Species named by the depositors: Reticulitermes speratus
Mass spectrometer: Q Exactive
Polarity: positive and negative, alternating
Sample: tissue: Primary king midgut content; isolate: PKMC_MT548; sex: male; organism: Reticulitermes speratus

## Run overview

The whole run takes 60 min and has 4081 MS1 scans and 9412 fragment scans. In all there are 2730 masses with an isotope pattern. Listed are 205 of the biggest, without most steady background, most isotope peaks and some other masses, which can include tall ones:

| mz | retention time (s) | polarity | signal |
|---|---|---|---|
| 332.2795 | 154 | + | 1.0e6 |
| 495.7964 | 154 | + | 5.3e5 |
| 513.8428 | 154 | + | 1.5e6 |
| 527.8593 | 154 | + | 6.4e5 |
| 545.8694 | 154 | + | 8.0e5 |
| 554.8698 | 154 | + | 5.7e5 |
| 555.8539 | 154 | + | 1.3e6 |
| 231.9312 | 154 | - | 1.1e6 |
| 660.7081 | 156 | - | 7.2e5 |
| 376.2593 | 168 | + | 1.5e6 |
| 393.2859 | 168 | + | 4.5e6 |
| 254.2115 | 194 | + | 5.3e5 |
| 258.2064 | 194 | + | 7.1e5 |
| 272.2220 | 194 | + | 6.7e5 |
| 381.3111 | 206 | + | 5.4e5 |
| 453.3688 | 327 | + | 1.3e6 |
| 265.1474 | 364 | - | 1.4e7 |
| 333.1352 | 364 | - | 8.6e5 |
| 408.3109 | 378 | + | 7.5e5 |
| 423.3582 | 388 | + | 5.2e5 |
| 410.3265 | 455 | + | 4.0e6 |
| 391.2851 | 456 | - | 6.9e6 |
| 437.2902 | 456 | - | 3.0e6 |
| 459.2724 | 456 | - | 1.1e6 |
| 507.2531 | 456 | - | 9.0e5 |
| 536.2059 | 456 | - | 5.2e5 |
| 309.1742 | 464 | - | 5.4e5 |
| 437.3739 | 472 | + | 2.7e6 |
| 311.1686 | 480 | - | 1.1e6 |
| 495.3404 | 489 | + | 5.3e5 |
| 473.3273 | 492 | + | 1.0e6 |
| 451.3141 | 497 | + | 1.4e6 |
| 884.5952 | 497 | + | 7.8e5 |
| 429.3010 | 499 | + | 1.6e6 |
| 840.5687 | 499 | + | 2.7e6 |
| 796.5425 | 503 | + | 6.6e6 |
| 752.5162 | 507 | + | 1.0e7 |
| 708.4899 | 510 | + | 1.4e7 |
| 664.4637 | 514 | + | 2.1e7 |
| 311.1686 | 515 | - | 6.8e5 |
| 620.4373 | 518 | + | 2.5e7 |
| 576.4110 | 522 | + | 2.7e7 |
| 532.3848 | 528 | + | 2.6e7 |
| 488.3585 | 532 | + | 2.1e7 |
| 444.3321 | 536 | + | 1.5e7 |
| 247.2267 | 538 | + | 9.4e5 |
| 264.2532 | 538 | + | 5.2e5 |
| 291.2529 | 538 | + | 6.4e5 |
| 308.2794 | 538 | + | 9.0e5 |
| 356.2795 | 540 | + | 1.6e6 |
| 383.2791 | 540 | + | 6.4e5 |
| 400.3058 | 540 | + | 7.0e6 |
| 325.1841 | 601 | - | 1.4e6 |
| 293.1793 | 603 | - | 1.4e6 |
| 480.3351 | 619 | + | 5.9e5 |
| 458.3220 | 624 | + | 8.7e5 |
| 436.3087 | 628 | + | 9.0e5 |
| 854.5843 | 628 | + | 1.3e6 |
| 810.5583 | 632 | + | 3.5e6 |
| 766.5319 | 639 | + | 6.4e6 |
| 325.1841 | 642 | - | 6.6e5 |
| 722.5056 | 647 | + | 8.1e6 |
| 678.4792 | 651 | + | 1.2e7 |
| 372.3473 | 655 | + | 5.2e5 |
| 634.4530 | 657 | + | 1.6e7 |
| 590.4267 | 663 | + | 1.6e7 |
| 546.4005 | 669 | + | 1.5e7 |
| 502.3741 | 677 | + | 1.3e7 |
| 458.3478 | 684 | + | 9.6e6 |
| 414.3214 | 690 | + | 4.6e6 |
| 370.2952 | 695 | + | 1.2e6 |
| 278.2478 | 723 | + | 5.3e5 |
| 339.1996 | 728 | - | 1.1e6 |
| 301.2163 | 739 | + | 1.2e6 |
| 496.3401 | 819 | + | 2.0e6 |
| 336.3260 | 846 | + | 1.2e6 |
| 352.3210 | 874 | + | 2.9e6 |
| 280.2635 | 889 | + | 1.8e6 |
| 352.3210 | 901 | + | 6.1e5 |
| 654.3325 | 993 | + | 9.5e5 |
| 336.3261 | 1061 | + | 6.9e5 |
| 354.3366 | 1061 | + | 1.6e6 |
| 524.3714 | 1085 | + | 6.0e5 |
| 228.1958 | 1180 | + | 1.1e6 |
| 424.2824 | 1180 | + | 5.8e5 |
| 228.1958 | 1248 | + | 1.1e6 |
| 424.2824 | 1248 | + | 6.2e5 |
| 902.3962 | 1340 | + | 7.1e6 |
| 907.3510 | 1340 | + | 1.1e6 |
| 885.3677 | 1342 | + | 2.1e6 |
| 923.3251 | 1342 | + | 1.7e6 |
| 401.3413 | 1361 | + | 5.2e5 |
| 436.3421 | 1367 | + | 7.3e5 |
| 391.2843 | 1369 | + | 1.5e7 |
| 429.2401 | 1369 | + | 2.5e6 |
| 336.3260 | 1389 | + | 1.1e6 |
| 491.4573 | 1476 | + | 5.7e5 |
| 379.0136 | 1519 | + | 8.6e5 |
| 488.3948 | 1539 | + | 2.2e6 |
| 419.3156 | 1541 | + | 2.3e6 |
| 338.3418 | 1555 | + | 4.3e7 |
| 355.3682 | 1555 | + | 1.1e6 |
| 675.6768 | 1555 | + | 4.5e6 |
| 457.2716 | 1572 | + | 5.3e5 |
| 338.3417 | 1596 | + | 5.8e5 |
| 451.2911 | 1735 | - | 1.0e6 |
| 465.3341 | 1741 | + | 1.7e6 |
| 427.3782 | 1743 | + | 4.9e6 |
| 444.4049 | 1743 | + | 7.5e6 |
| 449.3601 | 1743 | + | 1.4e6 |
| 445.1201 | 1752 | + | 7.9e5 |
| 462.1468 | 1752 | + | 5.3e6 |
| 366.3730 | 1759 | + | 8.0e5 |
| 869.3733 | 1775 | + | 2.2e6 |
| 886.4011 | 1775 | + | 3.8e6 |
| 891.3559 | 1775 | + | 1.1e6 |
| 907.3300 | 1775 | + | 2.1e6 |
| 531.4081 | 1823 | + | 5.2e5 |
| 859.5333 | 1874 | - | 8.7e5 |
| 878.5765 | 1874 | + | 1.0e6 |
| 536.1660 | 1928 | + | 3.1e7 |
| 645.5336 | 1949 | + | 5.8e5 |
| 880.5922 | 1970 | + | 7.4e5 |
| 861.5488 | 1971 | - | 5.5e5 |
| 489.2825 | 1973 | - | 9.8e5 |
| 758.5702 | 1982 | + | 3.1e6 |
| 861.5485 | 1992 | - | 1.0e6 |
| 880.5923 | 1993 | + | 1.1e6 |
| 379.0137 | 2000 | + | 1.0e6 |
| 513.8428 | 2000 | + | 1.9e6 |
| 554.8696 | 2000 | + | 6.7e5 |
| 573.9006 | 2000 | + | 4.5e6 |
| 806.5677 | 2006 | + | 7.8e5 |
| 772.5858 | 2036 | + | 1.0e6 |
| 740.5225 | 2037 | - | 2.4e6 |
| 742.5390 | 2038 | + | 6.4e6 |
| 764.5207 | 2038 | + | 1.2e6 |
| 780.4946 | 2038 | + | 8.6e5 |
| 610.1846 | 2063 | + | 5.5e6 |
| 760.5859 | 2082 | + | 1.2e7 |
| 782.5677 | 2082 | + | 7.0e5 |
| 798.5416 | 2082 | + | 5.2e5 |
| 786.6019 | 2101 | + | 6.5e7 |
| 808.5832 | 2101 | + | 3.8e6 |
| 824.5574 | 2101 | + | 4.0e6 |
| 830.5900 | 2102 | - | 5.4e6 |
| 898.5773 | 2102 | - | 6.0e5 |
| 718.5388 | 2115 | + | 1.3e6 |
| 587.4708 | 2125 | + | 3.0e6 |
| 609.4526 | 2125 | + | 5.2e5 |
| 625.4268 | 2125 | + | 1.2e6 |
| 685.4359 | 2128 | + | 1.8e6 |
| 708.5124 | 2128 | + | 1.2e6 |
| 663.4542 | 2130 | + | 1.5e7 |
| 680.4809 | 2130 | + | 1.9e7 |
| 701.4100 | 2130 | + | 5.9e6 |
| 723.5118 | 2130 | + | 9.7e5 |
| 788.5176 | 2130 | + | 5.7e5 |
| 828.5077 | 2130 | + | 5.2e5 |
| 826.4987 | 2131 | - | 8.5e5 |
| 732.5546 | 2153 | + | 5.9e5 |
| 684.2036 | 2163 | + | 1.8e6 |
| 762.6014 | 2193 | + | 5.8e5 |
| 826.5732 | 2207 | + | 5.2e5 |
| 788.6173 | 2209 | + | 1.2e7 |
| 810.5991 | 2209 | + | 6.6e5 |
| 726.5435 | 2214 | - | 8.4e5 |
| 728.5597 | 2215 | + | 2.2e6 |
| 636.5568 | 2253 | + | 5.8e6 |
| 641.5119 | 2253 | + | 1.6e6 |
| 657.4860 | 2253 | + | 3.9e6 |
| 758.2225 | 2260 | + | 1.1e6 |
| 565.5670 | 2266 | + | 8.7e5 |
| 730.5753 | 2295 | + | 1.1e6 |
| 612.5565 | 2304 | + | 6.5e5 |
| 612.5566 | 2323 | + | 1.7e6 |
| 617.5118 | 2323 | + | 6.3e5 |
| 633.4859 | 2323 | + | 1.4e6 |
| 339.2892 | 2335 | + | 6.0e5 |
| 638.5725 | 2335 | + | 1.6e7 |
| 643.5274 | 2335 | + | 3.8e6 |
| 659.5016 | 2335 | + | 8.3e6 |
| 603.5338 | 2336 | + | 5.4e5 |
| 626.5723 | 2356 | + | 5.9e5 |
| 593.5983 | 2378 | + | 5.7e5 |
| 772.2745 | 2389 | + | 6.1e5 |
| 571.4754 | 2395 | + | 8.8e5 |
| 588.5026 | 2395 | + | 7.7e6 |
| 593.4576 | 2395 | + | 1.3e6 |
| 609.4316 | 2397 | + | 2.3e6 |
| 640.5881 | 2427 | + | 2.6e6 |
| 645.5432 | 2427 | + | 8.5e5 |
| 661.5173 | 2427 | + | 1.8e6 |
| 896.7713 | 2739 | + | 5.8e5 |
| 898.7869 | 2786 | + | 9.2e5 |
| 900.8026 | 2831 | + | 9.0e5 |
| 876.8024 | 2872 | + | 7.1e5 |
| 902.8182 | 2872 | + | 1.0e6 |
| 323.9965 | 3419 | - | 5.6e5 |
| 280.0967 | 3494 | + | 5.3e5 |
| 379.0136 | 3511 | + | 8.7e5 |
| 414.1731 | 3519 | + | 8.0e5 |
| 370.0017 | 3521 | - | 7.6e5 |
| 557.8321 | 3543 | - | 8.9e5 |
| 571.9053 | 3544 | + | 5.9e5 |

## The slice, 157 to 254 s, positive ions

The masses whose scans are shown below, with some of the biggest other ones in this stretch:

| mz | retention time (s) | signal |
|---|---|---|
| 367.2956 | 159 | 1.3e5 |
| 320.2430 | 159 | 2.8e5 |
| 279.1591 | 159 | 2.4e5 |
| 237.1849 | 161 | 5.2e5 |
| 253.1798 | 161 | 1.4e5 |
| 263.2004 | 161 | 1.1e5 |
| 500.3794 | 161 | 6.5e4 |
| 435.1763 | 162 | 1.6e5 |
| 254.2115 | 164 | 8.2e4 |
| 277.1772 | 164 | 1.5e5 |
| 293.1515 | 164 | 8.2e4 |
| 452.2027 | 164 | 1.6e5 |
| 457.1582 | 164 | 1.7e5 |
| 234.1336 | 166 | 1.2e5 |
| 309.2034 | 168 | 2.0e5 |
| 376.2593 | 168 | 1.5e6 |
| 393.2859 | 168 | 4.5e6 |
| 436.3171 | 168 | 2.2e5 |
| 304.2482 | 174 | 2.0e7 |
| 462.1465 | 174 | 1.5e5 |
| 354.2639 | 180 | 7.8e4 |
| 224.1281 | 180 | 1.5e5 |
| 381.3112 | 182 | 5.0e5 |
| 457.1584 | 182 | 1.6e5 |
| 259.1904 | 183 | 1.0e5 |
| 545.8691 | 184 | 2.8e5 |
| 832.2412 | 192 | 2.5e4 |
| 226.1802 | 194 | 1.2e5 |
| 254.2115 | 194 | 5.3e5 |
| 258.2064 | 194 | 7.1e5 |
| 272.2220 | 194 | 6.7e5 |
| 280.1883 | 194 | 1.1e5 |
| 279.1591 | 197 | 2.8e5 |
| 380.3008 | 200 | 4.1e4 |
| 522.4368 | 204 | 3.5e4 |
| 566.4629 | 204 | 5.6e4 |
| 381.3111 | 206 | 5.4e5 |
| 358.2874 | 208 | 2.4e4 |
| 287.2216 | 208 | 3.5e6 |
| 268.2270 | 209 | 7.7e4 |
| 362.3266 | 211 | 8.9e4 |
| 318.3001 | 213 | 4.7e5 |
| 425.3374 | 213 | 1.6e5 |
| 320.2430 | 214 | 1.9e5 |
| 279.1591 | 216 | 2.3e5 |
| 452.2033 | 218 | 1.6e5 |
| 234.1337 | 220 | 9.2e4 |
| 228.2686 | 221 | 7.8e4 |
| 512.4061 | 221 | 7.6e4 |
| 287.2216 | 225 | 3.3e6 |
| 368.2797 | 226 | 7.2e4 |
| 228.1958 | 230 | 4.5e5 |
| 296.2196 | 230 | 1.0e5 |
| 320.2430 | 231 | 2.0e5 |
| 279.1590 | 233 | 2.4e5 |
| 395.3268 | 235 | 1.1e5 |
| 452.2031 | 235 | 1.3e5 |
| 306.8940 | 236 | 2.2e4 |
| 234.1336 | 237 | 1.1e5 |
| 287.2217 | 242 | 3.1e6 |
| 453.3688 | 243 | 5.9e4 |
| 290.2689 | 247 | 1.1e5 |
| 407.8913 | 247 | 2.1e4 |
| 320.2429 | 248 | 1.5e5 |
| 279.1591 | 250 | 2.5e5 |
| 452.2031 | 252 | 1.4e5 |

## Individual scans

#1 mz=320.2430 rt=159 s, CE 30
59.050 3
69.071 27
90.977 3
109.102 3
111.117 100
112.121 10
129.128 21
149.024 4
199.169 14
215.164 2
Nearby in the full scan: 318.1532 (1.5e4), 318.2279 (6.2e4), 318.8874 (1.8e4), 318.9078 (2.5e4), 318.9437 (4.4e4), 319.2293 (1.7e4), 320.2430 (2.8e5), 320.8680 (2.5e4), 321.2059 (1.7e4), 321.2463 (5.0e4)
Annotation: Likely formula C16H30O5 ([M+NH4]+, ion C16H34NO5+).
Peak formulas, by exact mass: m/z 199.169 C12H23O2+ | m/z 129.128 C8H17O+ | m/z 111.117 C8H15+ | m/z 69.071 C5H9+

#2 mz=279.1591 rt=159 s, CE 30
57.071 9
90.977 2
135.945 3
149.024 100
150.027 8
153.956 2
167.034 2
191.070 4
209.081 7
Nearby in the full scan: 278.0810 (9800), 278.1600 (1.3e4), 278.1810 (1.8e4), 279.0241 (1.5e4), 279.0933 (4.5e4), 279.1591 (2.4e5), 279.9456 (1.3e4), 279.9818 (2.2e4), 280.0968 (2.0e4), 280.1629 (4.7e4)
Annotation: Likely formula C16H22O4 ([M+H]+, ion C16H23O4+). Class: Benzene and substituted derivatives.
Candidates for C16H22O4 [M+H]+, with the chance of each: 2-O-pentan-2-yl 1-O-propyl benzene-1,2-dicarboxylate, CCCOC(=O)c1ccccc1C(=O)OC(C)CCC (5%) | Dibutyl phthalate, CCCCOC(=O)c1ccccc1C(=O)OCCCC (4%) | Diisobutyl phthalate, CC(C)COC(=O)c1ccccc1C(=O)OCC(C)C (3%) | other (88%)
Peak formulas, by exact mass: m/z 209.081 C11H13O4+ (loss of C5H10) | m/z 191.070 C11H11O3+ (loss of C5H12O) | m/z 149.024 C8H5O3+ | m/z 57.071 C4H9+

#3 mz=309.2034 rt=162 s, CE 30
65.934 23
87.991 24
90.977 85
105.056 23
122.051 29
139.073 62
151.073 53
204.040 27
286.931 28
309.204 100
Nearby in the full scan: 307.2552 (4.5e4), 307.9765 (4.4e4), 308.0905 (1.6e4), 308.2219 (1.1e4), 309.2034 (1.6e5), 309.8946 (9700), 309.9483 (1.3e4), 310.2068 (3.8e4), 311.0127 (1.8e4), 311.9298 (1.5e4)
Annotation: Composition C16H30NaO4+; not identified further. This ion alone may not settle the call.

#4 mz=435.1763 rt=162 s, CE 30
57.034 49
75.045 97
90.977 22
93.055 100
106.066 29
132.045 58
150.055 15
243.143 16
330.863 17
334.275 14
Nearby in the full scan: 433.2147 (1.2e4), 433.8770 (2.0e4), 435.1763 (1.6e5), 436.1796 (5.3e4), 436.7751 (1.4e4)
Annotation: Ion formula probably C21H27N2O8+.
Candidates for C21H26N2O8 [M+H]+, with the chance of each: O=C(Nc1ccc(Cc2ccc(NC(=O)OCC(O)CO)cc2)cc1)OCC(O)CO (in silico) (18%) | other (82%)
Peak formulas, by exact mass: m/z 150.055 C8H8NO2+ | m/z 132.045 C8H6NO+ | m/z 106.066 C7H8N+ | m/z 93.055 C3H9O3+ | m/z 75.045 C3H7O2+ | m/z 57.034 C3H5O+

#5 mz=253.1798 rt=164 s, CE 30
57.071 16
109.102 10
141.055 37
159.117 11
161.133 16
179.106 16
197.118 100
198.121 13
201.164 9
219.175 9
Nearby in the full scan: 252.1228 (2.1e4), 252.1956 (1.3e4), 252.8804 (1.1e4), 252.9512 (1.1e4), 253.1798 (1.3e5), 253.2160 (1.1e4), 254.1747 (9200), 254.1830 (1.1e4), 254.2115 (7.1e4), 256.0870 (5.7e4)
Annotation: Likely formula C15H24O3 ([M+H]+, ion C15H25O3+).
Peak formulas, by exact mass: m/z 197.118 C11H17O3+ (loss of C4H8) | m/z 179.106 C11H15O2+ (loss of C4H10O) | m/z 161.133 C12H17+ (loss of C3H8O3) | m/z 159.117 C12H15+ | m/z 141.055 C7H9O3+ | m/z 109.102 C8H13+ | m/z 57.071 C4H9+

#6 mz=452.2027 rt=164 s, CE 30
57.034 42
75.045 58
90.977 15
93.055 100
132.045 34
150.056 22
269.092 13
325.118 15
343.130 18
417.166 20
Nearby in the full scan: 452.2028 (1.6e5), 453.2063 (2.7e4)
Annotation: Likely formula C21H26N2O8 ([M+NH4]+, ion C21H30N3O8+). Class: Benzene and substituted derivatives.
Candidates for C21H26N2O8 [M+NH4]+, with the chance of each: O=C(Nc1ccc(Cc2ccc(NC(=O)OCC(O)CO)cc2)cc1)OCC(O)CO (in silico) (21%) | O=C(Nc1ccc(Cc2ccc(NC(=O)OC(CO)CO)cc2)cc1)OC(CO)CO (6%) | other (73%)
Peak formulas, by exact mass: m/z 417.166 C21H25N2O7+ (loss of H2O + NH3) | m/z 343.130 C18H19N2O5+ | m/z 150.056 C8H8NO2+ | m/z 132.045 C8H6NO+ | m/z 93.055 C3H9O3+ | m/z 75.045 C3H7O2+ | m/z 57.034 C3H5O+

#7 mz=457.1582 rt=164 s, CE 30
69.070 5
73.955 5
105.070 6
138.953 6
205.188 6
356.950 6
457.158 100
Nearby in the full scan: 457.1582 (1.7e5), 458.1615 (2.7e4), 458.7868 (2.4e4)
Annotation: Composition C21H26N2NaO8+; not identified further. This ion alone may not settle the call.

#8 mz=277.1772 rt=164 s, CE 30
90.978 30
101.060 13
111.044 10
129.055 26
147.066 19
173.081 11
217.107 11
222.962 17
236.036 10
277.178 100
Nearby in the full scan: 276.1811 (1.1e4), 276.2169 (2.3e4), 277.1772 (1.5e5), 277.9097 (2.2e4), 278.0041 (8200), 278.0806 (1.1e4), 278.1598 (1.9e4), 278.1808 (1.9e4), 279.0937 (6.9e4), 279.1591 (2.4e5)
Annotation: Formula: undetermined. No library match.

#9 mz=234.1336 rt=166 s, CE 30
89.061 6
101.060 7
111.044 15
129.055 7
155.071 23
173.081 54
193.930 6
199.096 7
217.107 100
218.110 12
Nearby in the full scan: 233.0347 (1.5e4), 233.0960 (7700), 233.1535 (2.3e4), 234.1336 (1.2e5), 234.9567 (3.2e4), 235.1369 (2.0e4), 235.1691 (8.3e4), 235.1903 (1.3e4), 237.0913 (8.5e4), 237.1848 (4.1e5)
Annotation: Composition C10H20NO5+; not identified further.
Peak formulas, by exact mass: m/z 217.107 C10H17O5+ (loss of NH3) | m/z 199.096 C10H15O4+ (loss of H2O + NH3) | m/z 173.081 C8H13O4+ (loss of C2H7NO) | m/z 155.071 C8H11O3+ | m/z 129.055 C6H9O3+ | m/z 111.044 C6H7O2+ | m/z 101.060 C5H9O2+ | m/z 89.061 C4H9O2+

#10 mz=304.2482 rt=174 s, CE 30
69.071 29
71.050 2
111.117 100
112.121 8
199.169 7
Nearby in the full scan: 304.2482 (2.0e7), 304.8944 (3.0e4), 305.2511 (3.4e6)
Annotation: Likely 2,2,4-Trimethyl-1,3-pentadienol diisobutyrate, CC(C)C(=O)OCC(C)(C)C(OC(=O)C(C)C)C(C)C (C16H30O4, [M+NH4]+). Class: Carboxylic acids and derivatives.
Candidates for C16H30O4 [M+NH4]+, with the chance of each: 2,2,4-Trimethyl-1,3-pentadienol diisobutyrate, CC(C)C(=O)OCC(C)(C)C(OC(=O)C(C)C)C(C)C (87%) | (3-butanoyloxy-2,2,4-trimethylpentyl) butanoate, CCCC(=O)OCC(C)(C)C(OC(=O)CCC)C(C)C (4%) | other (9%)
Peak formulas, by exact mass: m/z 199.169 C12H23O2+ | m/z 111.117 C8H15+ | m/z 69.071 C5H9+

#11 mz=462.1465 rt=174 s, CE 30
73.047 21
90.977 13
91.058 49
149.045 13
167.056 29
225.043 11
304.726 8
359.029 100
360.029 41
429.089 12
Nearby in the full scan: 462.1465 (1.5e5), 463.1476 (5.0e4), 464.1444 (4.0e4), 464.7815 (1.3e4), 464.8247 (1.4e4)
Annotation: Reads as siloxane background ion.

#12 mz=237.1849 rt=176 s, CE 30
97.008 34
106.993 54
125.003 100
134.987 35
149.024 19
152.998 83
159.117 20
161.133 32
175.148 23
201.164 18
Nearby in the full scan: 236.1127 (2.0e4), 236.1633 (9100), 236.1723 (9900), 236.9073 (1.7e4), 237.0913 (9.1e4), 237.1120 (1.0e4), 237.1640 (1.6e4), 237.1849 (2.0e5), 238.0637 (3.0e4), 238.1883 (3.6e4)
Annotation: Ion formula probably C15H25O2+. The call may need more than this one scan. Some main peaks are unassigned, so the spectrum may be mixed.

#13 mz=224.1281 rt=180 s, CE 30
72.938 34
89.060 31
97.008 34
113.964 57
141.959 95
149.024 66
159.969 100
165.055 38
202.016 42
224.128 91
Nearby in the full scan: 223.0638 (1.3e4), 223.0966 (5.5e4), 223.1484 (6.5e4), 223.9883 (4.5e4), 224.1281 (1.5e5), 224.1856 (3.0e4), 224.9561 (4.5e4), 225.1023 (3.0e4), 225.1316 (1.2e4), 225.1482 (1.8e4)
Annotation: Ion formula probably C12H18NO3+. The call may need more than this one scan. Some main peaks are unassigned, so the spectrum may be mixed.

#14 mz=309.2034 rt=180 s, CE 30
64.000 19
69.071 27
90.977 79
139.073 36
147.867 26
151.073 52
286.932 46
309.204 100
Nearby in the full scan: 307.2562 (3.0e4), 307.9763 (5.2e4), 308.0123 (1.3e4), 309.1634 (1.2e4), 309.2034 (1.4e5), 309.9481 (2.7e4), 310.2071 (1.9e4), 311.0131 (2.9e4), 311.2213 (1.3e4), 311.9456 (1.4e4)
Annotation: Ion formula probably C16H30NaO4+. This ion alone may not settle the call.

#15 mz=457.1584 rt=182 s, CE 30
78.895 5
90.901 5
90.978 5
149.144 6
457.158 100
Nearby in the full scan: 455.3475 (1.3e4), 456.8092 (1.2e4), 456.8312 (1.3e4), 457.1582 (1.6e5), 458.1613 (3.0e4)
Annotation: Composition C21H26N2NaO8+; not identified further. This ion alone may not settle the call.

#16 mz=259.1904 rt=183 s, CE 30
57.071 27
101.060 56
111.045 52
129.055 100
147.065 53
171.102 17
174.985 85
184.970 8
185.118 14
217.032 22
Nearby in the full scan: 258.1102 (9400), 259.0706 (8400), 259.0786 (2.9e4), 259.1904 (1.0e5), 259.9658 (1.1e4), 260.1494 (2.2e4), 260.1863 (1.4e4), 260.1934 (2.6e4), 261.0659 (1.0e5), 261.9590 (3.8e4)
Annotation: Tentatively dibutyladipate, CCCCOC(=O)CCCCC(=O)OCCCC (C14H26O4, [M+H]+). Class: Fatty Acyls.
Candidates for C14H26O4 [M+H]+, with the chance of each: dibutyladipate, CCCCOC(=O)CCCCC(=O)OCCCC (54%) | Diisobutyl adipate, CC(C)COC(=O)CCCCC(=O)OCC(C)C (19%) | other (27%)
Peak formulas, by exact mass: m/z 185.118 C10H17O3+ (loss of C4H10O) | m/z 171.102 C9H15O3+ (loss of C5H12O) | m/z 147.065 C6H11O4+ | m/z 129.055 C6H9O3+ | m/z 111.045 C6H7O2+ | m/z 101.060 C5H9O2+ | m/z 57.071 C4H9+

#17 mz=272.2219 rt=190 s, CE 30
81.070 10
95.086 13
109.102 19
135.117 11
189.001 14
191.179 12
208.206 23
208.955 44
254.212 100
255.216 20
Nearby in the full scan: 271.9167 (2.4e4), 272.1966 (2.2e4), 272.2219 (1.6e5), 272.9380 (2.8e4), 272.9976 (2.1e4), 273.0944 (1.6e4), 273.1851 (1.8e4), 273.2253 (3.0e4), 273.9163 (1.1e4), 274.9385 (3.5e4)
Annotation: Likely formula C15H29NO3 ([M+H]+, ion C15H30NO3+).
Candidates for C15H29NO3 [M+H]+, with the chance of each: 15-amino-15-oxopentadecanoic acid, NC(=O)CCCCCCCCCCCCCC(=O)O (in silico) (16%) | other (84%)
Peak formulas, by exact mass: m/z 254.212 C15H28NO2+ (loss of H2O) | m/z 208.206 C14H26N+ (loss of CH2O2 + H2O) | m/z 191.179 C14H23+ | m/z 135.117 C10H15+ | m/z 109.102 C8H13+ | m/z 95.086 C7H11+ | m/z 81.070 C6H9+

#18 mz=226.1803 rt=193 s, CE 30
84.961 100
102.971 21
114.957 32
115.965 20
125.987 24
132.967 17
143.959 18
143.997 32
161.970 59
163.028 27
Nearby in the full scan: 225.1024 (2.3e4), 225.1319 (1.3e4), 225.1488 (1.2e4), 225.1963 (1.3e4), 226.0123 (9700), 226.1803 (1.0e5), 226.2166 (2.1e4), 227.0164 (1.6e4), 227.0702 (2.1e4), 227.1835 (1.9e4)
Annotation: Ion formula probably C13H24NO2+. Some main peaks are unassigned, so the spectrum may be mixed.

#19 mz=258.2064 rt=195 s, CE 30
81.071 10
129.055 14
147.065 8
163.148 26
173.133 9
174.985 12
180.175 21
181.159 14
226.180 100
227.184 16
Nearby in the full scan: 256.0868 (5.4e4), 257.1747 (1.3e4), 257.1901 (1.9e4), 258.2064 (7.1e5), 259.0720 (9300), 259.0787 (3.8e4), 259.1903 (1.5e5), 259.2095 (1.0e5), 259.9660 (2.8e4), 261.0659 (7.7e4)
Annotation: Likely formula C14H27NO3 ([M+H]+, ion C14H28NO3+). Class: Fatty Acyls.
Candidates for C14H27NO3 [M+H]+, with the chance of each: COC(=O)CCCCCCCCCCCC(N)=O (in silico) (9%) | 14-amino-14-oxotetradecanoic acid, NC(=O)CCCCCCCCCCCCC(=O)O (in silico) (3%) | other (88%)
Peak formulas, by exact mass: m/z 226.180 C13H24NO2+ (loss of CH4O) | m/z 181.159 C12H21O+ (loss of C2H7NO2) | m/z 180.175 C12H22N+ (loss of C2H6O3) | m/z 173.133 C13H17+ | m/z 163.148 C12H19+ | m/z 129.055 C6H9O3+ | m/z 81.071 C6H9+

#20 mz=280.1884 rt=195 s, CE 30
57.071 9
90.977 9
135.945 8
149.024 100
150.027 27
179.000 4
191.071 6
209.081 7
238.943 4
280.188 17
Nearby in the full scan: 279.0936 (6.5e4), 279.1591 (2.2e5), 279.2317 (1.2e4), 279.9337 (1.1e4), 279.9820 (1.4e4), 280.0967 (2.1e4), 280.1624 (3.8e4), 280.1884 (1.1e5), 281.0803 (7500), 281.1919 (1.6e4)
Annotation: Appears at about the same time as scan 19, and the two masses fit one molecule, C14H27NO3, as [M+H]+ there and [M+Na]+ here. That would make the ion C14H27NNaO3+.

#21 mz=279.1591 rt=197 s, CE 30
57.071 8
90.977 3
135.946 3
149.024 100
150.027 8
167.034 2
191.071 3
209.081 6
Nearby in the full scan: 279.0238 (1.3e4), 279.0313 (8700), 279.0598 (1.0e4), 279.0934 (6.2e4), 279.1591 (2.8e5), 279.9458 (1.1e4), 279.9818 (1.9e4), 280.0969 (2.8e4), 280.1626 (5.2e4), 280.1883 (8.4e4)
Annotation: Likely formula C16H22O4 ([M+H]+, ion C16H23O4+). Class: Benzene and substituted derivatives.
Peak formulas, by exact mass: m/z 209.081 C11H13O4+ (loss of C5H10) | m/z 149.024 C8H5O3+ | m/z 57.071 C4H9+

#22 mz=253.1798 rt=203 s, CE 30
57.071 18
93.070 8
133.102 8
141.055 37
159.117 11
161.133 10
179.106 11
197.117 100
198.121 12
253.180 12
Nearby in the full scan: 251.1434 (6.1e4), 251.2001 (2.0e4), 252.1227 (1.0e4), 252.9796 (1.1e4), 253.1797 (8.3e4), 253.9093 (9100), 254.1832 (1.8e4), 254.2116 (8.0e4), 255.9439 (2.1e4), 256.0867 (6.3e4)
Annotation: Likely formula C15H24O3 ([M+H]+, ion C15H25O3+).
Peak formulas, by exact mass: m/z 253.180 C15H25O3+ (precursor) | m/z 197.117 C11H17O3+ (loss of C4H8) | m/z 179.106 C11H15O2+ (loss of C4H10O) | m/z 161.133 C12H17+ (loss of C3H8O3) | m/z 159.117 C12H15+ | m/z 141.055 C7H9O3+ | m/z 133.102 C10H13+ | m/z 93.070 C7H9+ | m/z 57.071 C4H9+

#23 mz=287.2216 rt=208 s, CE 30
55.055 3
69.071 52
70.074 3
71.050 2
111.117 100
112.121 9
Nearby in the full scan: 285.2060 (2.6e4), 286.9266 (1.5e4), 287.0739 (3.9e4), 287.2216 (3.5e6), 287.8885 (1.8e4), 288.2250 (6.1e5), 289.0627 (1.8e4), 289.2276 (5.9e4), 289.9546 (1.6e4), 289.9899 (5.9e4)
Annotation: Putatively 2,2,4-Trimethyl-1,3-pentadienol diisobutyrate (C16H30O4, [M+H]+): CC(C)C(=O)OC(C(C)C)C(C)(C)COC(=O)C(C)C. Compound class: Organic acids and derivatives / Carboxylic acids and derivatives.
Peak formulas, by exact mass: m/z 111.117 C8H15+ | m/z 71.050 C4H7O+ | m/z 69.071 C5H9+ | m/z 55.055 C4H7+

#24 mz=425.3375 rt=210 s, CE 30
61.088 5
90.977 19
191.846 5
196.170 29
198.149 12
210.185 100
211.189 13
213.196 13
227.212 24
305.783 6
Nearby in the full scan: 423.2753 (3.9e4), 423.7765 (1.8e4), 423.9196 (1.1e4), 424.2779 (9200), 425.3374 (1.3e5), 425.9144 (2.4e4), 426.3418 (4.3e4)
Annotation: Composition C24H45N2O4+; not identified further.
Peak formulas, by exact mass: m/z 227.212 C13H27N2O+ | m/z 213.196 C12H25N2O+ | m/z 210.185 C13H24NO+ | m/z 198.149 C11H20NO2+ | m/z 196.170 C12H22NO+

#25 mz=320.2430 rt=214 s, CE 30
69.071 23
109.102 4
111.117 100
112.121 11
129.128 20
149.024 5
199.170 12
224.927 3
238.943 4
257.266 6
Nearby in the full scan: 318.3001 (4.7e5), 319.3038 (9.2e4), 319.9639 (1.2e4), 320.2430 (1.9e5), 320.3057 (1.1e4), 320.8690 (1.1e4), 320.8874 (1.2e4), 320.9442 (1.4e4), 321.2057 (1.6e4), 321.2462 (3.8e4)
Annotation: Likely formula C16H30O5 ([M+NH4]+, ion C16H34NO5+).
Peak formulas, by exact mass: m/z 199.170 C12H23O2+ | m/z 129.128 C8H17O+ | m/z 111.117 C8H15+ | m/z 109.102 C8H13+ | m/z 69.071 C5H9+

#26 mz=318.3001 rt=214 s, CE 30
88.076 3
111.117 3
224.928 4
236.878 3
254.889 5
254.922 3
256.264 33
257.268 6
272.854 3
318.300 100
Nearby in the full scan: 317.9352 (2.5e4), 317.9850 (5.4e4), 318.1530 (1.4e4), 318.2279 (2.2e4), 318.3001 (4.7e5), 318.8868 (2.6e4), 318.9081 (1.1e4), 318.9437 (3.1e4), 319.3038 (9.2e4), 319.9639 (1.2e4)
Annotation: Ion formula probably C18H40NO3+. The call may need more than this one scan.
Peak formulas, by exact mass: m/z 318.300 C18H40NO3+ (precursor) | m/z 256.264 C16H34NO+ (loss of C2H6O2) | m/z 111.117 C8H15+ | m/z 88.076 C4H10NO+

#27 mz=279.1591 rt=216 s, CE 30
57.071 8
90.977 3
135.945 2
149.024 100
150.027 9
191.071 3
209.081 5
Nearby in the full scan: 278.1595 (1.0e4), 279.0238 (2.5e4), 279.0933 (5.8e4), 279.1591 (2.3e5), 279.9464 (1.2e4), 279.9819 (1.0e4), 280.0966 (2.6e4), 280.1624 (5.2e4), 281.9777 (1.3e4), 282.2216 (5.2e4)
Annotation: Likely formula C16H22O4 ([M+H]+, ion C16H23O4+). Class: Benzene and substituted derivatives.
Candidates for C16H22O4 [M+H]+, with the chance of each: 2-O-pentan-2-yl 1-O-propyl benzene-1,2-dicarboxylate, CCCOC(=O)c1ccccc1C(=O)OC(C)CCC (5%) | Dibutyl phthalate, CCCCOC(=O)c1ccccc1C(=O)OCCCC (4%) | Diisobutyl phthalate, CC(C)COC(=O)c1ccccc1C(=O)OCC(C)C (3%) | other (88%)
Peak formulas, by exact mass: m/z 209.081 C11H13O4+ (loss of C5H10) | m/z 149.024 C8H5O3+ | m/z 57.071 C4H9+

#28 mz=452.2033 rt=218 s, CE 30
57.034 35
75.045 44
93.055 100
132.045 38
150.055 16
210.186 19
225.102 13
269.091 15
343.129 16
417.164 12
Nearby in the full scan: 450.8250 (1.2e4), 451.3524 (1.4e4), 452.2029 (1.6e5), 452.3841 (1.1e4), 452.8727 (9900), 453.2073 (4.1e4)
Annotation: Likely formula C21H26N2O8 ([M+NH4]+, ion C21H30N3O8+). Class: Benzene and substituted derivatives.
Candidates for C21H26N2O8 [M+NH4]+, with the chance of each: O=C(Nc1ccc(Cc2ccc(NC(=O)OCC(O)CO)cc2)cc1)OCC(O)CO (in silico) (21%) | O=C(Nc1ccc(Cc2ccc(NC(=O)OC(CO)CO)cc2)cc1)OC(CO)CO (6%) | other (73%)
Peak formulas, by exact mass: m/z 343.129 C18H19N2O5+ | m/z 225.102 C14H13N2O+ | m/z 210.186 C13H24NO+ | m/z 150.055 C8H8NO2+ | m/z 132.045 C8H6NO+ | m/z 93.055 C3H9O3+ | m/z 75.045 C3H7O2+ | m/z 57.034 C3H5O+

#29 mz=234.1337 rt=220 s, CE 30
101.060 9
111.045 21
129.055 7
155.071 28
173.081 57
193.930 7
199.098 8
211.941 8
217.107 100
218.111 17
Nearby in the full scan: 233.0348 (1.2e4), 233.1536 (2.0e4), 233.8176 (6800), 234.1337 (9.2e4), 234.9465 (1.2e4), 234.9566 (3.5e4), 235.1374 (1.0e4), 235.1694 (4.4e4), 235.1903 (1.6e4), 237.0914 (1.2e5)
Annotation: Composition C10H20NO5+; not identified further.
Peak formulas, by exact mass: m/z 217.107 C10H17O5+ (loss of NH3) | m/z 199.098 C10H15O4+ (loss of H2O + NH3) | m/z 173.081 C8H13O4+ (loss of C2H7NO) | m/z 155.071 C8H11O3+ | m/z 129.055 C6H9O3+ | m/z 111.045 C6H7O2+ | m/z 101.060 C5H9O2+

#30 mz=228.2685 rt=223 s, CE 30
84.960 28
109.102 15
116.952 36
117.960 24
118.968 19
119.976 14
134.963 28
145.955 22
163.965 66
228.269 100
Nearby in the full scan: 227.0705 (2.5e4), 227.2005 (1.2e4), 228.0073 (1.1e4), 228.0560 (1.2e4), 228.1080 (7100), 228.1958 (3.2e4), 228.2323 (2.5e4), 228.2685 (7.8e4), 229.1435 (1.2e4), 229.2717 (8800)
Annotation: Ion formula probably C15H34N+. The call may need more than this one scan. Some main peaks are unassigned, so the spectrum may be mixed. The spectrum may be mixed.

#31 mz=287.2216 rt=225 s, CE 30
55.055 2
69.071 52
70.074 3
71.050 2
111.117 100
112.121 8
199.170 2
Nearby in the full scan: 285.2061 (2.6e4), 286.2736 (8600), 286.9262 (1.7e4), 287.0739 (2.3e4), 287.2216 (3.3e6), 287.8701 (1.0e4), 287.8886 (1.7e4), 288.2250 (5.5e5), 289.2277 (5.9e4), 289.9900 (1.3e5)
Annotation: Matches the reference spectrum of 2,2,4-Trimethyl-1,3-pentadienol diisobutyrate. Formula C16H30O4, ion [M+H]+, structure CC(C)C(=O)OCC(C)(C)C(OC(=O)C(C)C)C(C)C. Class: Organic acids and derivatives / Carboxylic acids and derivatives.
Peak formulas, by exact mass: m/z 111.117 C8H15+ | m/z 71.050 C4H7O+ | m/z 69.071 C5H9+ | m/z 55.055 C4H7+

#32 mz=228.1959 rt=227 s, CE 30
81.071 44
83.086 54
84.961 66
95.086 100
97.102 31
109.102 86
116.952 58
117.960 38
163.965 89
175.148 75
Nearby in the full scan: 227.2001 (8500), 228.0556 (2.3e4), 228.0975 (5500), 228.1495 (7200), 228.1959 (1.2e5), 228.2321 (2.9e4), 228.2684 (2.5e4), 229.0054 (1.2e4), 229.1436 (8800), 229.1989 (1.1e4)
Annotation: Composition C13H26NO2+; not identified further.
Peak formulas, by exact mass: m/z 175.148 C13H19+ (loss of 2 H2O + NH3) | m/z 109.102 C8H13+ | m/z 97.102 C7H13+ | m/z 95.086 C7H11+ | m/z 83.086 C6H11+ | m/z 81.071 C6H9+

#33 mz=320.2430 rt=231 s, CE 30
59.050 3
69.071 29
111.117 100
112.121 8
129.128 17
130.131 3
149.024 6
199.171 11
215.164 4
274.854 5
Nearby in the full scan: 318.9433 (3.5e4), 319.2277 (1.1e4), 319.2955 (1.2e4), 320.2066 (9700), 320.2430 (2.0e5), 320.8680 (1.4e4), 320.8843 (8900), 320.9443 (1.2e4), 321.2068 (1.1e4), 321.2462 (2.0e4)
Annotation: Likely formula C16H30O5 ([M+NH4]+, ion C16H34NO5+).
Peak formulas, by exact mass: m/z 215.164 C12H23O3+ | m/z 199.171 C12H23O2+ | m/z 129.128 C8H17O+ | m/z 111.117 C8H15+ | m/z 69.071 C5H9+

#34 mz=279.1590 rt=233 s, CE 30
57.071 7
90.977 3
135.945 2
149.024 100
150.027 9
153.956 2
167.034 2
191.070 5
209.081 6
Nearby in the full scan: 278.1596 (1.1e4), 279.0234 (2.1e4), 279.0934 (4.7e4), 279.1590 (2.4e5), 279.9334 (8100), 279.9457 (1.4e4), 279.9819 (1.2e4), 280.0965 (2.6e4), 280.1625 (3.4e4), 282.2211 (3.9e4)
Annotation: Likely formula C16H22O4 ([M+H]+, ion C16H23O4+). Class: Benzene and substituted derivatives.
Candidates for C16H22O4 [M+H]+, with the chance of each: 2-O-pentan-2-yl 1-O-propyl benzene-1,2-dicarboxylate, CCCOC(=O)c1ccccc1C(=O)OC(C)CCC (5%) | Dibutyl phthalate, CCCCOC(=O)c1ccccc1C(=O)OCCCC (4%) | Diisobutyl phthalate, CC(C)COC(=O)c1ccccc1C(=O)OCC(C)C (3%) | other (88%)
Peak formulas, by exact mass: m/z 209.081 C11H13O4+ (loss of C5H10) | m/z 191.070 C11H11O3+ (loss of C5H12O) | m/z 149.024 C8H5O3+ | m/z 57.071 C4H9+

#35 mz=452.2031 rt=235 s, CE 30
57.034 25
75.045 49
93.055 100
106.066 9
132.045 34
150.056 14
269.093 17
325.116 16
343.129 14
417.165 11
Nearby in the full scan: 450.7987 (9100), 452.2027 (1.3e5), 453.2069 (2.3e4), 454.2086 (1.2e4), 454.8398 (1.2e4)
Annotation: Likely formula C21H26N2O8 ([M+NH4]+, ion C21H30N3O8+). Class: Benzene and substituted derivatives.
Candidates for C21H26N2O8 [M+NH4]+, with the chance of each: O=C(Nc1ccc(Cc2ccc(NC(=O)OCC(O)CO)cc2)cc1)OCC(O)CO (in silico) (21%) | O=C(Nc1ccc(Cc2ccc(NC(=O)OC(CO)CO)cc2)cc1)OC(CO)CO (6%) | other (73%)
Peak formulas, by exact mass: m/z 325.116 C15H19NO7+• | m/z 150.056 C8H8NO2+ | m/z 132.045 C8H6NO+ | m/z 106.066 C7H8N+ | m/z 93.055 C3H9O3+ | m/z 75.045 C3H7O2+ | m/z 57.034 C3H5O+

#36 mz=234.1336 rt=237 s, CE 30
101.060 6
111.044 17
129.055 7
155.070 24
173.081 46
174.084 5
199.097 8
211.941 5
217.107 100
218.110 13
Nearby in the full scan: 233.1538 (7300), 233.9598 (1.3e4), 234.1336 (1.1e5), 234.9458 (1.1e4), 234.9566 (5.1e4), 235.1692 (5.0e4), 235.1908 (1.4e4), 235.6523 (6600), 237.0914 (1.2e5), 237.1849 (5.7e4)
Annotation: Composition C10H20NO5+; not identified further.
Peak formulas, by exact mass: m/z 217.107 C10H17O5+ (loss of NH3) | m/z 199.097 C10H15O4+ (loss of H2O + NH3) | m/z 173.081 C8H13O4+ (loss of C2H7NO) | m/z 155.070 C8H11O3+ | m/z 129.055 C6H9O3+ | m/z 111.044 C6H7O2+ | m/z 101.060 C5H9O2+

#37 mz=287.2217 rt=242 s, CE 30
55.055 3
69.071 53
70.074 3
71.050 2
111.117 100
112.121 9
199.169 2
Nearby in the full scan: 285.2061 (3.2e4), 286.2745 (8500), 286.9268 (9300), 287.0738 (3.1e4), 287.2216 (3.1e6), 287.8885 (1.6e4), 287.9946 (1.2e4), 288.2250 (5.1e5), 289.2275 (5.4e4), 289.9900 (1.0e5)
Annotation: Level 2: 2,2,4-Trimethyl-1,3-pentadienol diisobutyrate | C16H30O4 | [M+H]+ | CC(C)C(=O)OCC(C)(C)C(OC(=O)C(C)C)C(C)C. Class: Carboxylic acids and derivatives.
Peak formulas, by exact mass: m/z 111.117 C8H15+ | m/z 71.050 C4H7O+ | m/z 69.071 C5H9+ | m/z 55.055 C4H7+

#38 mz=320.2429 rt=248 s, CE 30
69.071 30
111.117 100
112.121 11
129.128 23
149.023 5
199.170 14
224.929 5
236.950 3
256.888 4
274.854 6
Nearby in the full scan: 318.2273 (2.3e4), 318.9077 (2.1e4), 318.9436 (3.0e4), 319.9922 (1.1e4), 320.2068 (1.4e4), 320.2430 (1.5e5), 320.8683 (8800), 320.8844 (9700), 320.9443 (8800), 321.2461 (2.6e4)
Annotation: Likely formula C16H30O5 ([M+NH4]+, ion C16H34NO5+).
Peak formulas, by exact mass: m/z 199.170 C12H23O2+ | m/z 129.128 C8H17O+ | m/z 111.117 C8H15+ | m/z 69.071 C5H9+

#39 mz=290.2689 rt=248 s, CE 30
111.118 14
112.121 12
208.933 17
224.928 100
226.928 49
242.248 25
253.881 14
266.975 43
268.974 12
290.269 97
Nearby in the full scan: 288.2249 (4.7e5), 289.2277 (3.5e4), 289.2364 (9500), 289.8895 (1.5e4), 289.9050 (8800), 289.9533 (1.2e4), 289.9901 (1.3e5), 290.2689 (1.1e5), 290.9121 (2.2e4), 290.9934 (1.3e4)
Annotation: Ion formula probably C16H36NO3+. The call may need more than this one scan. Some main peaks are unassigned, so the spectrum may be mixed. The spectrum may be mixed.

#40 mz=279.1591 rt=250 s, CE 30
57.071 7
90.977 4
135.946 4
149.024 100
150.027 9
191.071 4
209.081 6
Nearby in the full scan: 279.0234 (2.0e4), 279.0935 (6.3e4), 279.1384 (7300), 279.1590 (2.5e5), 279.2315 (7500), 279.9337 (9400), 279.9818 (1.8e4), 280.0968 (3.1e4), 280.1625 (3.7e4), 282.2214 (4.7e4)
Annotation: Likely formula C16H22O4 ([M+H]+, ion C16H23O4+). Class: Benzene and substituted derivatives.
Peak formulas, by exact mass: m/z 209.081 C11H13O4+ (loss of C5H10) | m/z 149.024 C8H5O3+ | m/z 57.071 C4H9+

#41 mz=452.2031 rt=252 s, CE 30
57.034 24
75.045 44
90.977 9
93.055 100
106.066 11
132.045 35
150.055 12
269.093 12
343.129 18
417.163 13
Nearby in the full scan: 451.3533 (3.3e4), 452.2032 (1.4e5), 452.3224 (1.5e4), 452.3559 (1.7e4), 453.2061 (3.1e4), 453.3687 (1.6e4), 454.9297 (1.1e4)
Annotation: Likely formula C21H26N2O8 ([M+NH4]+, ion C21H30N3O8+). Class: Benzene and substituted derivatives.
Candidates for C21H26N2O8 [M+NH4]+, with the chance of each: O=C(Nc1ccc(Cc2ccc(NC(=O)OCC(O)CO)cc2)cc1)OCC(O)CO (in silico) (21%) | O=C(Nc1ccc(Cc2ccc(NC(=O)OC(CO)CO)cc2)cc1)OC(CO)CO (6%) | other (73%)
Peak formulas, by exact mass: m/z 343.129 C18H19N2O5+ | m/z 150.055 C8H8NO2+ | m/z 132.045 C8H6NO+ | m/z 106.066 C7H8N+ | m/z 93.055 C3H9O3+ | m/z 75.045 C3H7O2+ | m/z 57.034 C3H5O+

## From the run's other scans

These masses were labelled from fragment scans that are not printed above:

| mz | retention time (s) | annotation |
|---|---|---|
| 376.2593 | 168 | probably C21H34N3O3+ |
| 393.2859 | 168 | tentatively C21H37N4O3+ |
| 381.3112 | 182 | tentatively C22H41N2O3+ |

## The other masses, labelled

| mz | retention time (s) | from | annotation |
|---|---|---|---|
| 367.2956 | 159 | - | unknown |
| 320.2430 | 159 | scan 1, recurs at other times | probably C16H30O5 [M+NH4]+ (perhaps background, or a peak's tail) |
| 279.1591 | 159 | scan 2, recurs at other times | probably C16H22O4 [M+H]+ (perhaps background, or a peak's tail) |
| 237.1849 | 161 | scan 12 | tentatively C15H25O2+ (the spectrum may be mixed) |
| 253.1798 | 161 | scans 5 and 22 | probably C15H24O3 [M+H]+ |
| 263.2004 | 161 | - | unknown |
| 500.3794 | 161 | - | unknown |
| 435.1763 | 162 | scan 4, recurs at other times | tentatively C21H27N2O8+ (perhaps background, or a peak's tail) |
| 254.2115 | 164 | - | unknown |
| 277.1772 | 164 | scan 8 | unknown |
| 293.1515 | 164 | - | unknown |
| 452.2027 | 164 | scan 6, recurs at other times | probably C21H26N2O8 [M+NH4]+ (perhaps background, or a peak's tail) |
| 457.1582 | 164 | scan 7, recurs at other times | probably C21H26N2NaO8+ (perhaps background, or a peak's tail) |
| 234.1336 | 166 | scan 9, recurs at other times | C10H20NO5+ (perhaps background, or a peak's tail) |
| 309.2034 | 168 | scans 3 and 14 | probably C16H30NaO4+ |
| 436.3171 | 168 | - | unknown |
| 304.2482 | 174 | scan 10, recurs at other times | likely 2,2,4-Trimethyl-1,3-pentadienol diisobutyrate, C16H30O4 [M+NH4]+, usually a lab contaminant (perhaps background, or a peak's tail) |
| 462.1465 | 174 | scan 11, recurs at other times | probably a siloxane background ion (perhaps background, or a peak's tail) |
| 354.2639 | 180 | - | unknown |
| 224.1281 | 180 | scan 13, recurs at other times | tentatively C12H18NO3+ (the spectrum may be mixed) (perhaps background, or a peak's tail) |
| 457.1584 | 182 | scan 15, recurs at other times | probably C21H26N2NaO8+ (perhaps background, or a peak's tail) |
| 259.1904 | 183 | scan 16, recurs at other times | tentatively dibutyladipate, C14H26O4 [M+H]+, usually a lab contaminant (perhaps background, or a peak's tail) |
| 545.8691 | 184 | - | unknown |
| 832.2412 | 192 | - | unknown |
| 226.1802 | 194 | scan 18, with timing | C13H24NO2+, probably an in-source fragment of the molecule that gives 258.2064 (C14H27NO3) |
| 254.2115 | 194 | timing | probably [M+H-H2O]+ of the molecule that gives 272.2220 (C15H29NO3) |
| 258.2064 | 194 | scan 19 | probably C14H27NO3 [M+H]+ |
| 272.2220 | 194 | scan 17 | probably C15H29NO3 [M+H]+ |
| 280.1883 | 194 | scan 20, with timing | probably [M+Na]+ of the molecule that gives 258.2064 (C14H27NO3) |
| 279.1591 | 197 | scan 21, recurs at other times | probably C16H22O4 [M+H]+ (perhaps background, or a peak's tail) |
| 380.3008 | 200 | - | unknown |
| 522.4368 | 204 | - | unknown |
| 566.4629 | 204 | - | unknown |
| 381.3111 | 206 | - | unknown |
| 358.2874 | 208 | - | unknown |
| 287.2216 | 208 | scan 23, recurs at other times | putatively 2,2,4-Trimethyl-1,3-pentadienol diisobutyrate, C16H30O4 [M+H]+, usually a lab contaminant (perhaps background, or a peak's tail) |
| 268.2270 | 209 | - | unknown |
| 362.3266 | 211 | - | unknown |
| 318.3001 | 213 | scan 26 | tentatively C18H40NO3+ |
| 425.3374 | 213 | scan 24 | C24H45N2O4+ |
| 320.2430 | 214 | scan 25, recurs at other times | probably C16H30O5 [M+NH4]+ (perhaps background, or a peak's tail) |
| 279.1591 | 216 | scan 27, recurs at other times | probably C16H22O4 [M+H]+ (perhaps background, or a peak's tail) |
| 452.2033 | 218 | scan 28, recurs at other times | probably C21H26N2O8 [M+NH4]+ (perhaps background, or a peak's tail) |
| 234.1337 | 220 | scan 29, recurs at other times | C10H20NO5+ (perhaps background, or a peak's tail) |
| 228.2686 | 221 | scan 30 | tentatively C15H34N+ (the spectrum may be mixed) |
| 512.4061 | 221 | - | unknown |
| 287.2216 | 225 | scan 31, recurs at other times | putatively 2,2,4-Trimethyl-1,3-pentadienol diisobutyrate, C16H30O4 [M+H]+, usually a lab contaminant (perhaps background, or a peak's tail) |
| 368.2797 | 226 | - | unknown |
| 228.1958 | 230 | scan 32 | C13H26NO2+ |
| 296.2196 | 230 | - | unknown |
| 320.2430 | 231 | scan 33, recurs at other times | probably C16H30O5 [M+NH4]+ (perhaps background, or a peak's tail) |
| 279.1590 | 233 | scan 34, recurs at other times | probably C16H22O4 [M+H]+ (perhaps background, or a peak's tail) |
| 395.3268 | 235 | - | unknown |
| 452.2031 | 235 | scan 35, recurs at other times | probably C21H26N2O8 [M+NH4]+ (perhaps background, or a peak's tail) |
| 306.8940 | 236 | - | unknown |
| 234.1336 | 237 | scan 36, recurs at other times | C10H20NO5+ (perhaps background, or a peak's tail) |
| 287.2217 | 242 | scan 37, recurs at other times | putatively 2,2,4-Trimethyl-1,3-pentadienol diisobutyrate, C16H30O4 [M+H]+, usually a lab contaminant (perhaps background, or a peak's tail) |
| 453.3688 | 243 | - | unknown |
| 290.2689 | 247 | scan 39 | tentatively C16H36NO3+ (the spectrum may be mixed) |
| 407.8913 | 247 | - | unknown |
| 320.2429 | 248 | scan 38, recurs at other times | probably C16H30O5 [M+NH4]+ (perhaps background, or a peak's tail) |
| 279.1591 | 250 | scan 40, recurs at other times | probably C16H22O4 [M+H]+ (perhaps background, or a peak's tail) |
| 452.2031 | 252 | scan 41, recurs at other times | probably C21H26N2O8 [M+NH4]+ (perhaps background, or a peak's tail) |

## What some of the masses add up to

- At 194 s, 3 masses probably come from one molecule, C14H27NO3: 258.2064 [M+H]+, 280.1883 [M+Na]+ and 226.1802 fragment.
- At 194 s, 2 masses probably come from one molecule, C15H29NO3: 272.2220 [M+H]+ and 254.2115 [M+H-H2O]+.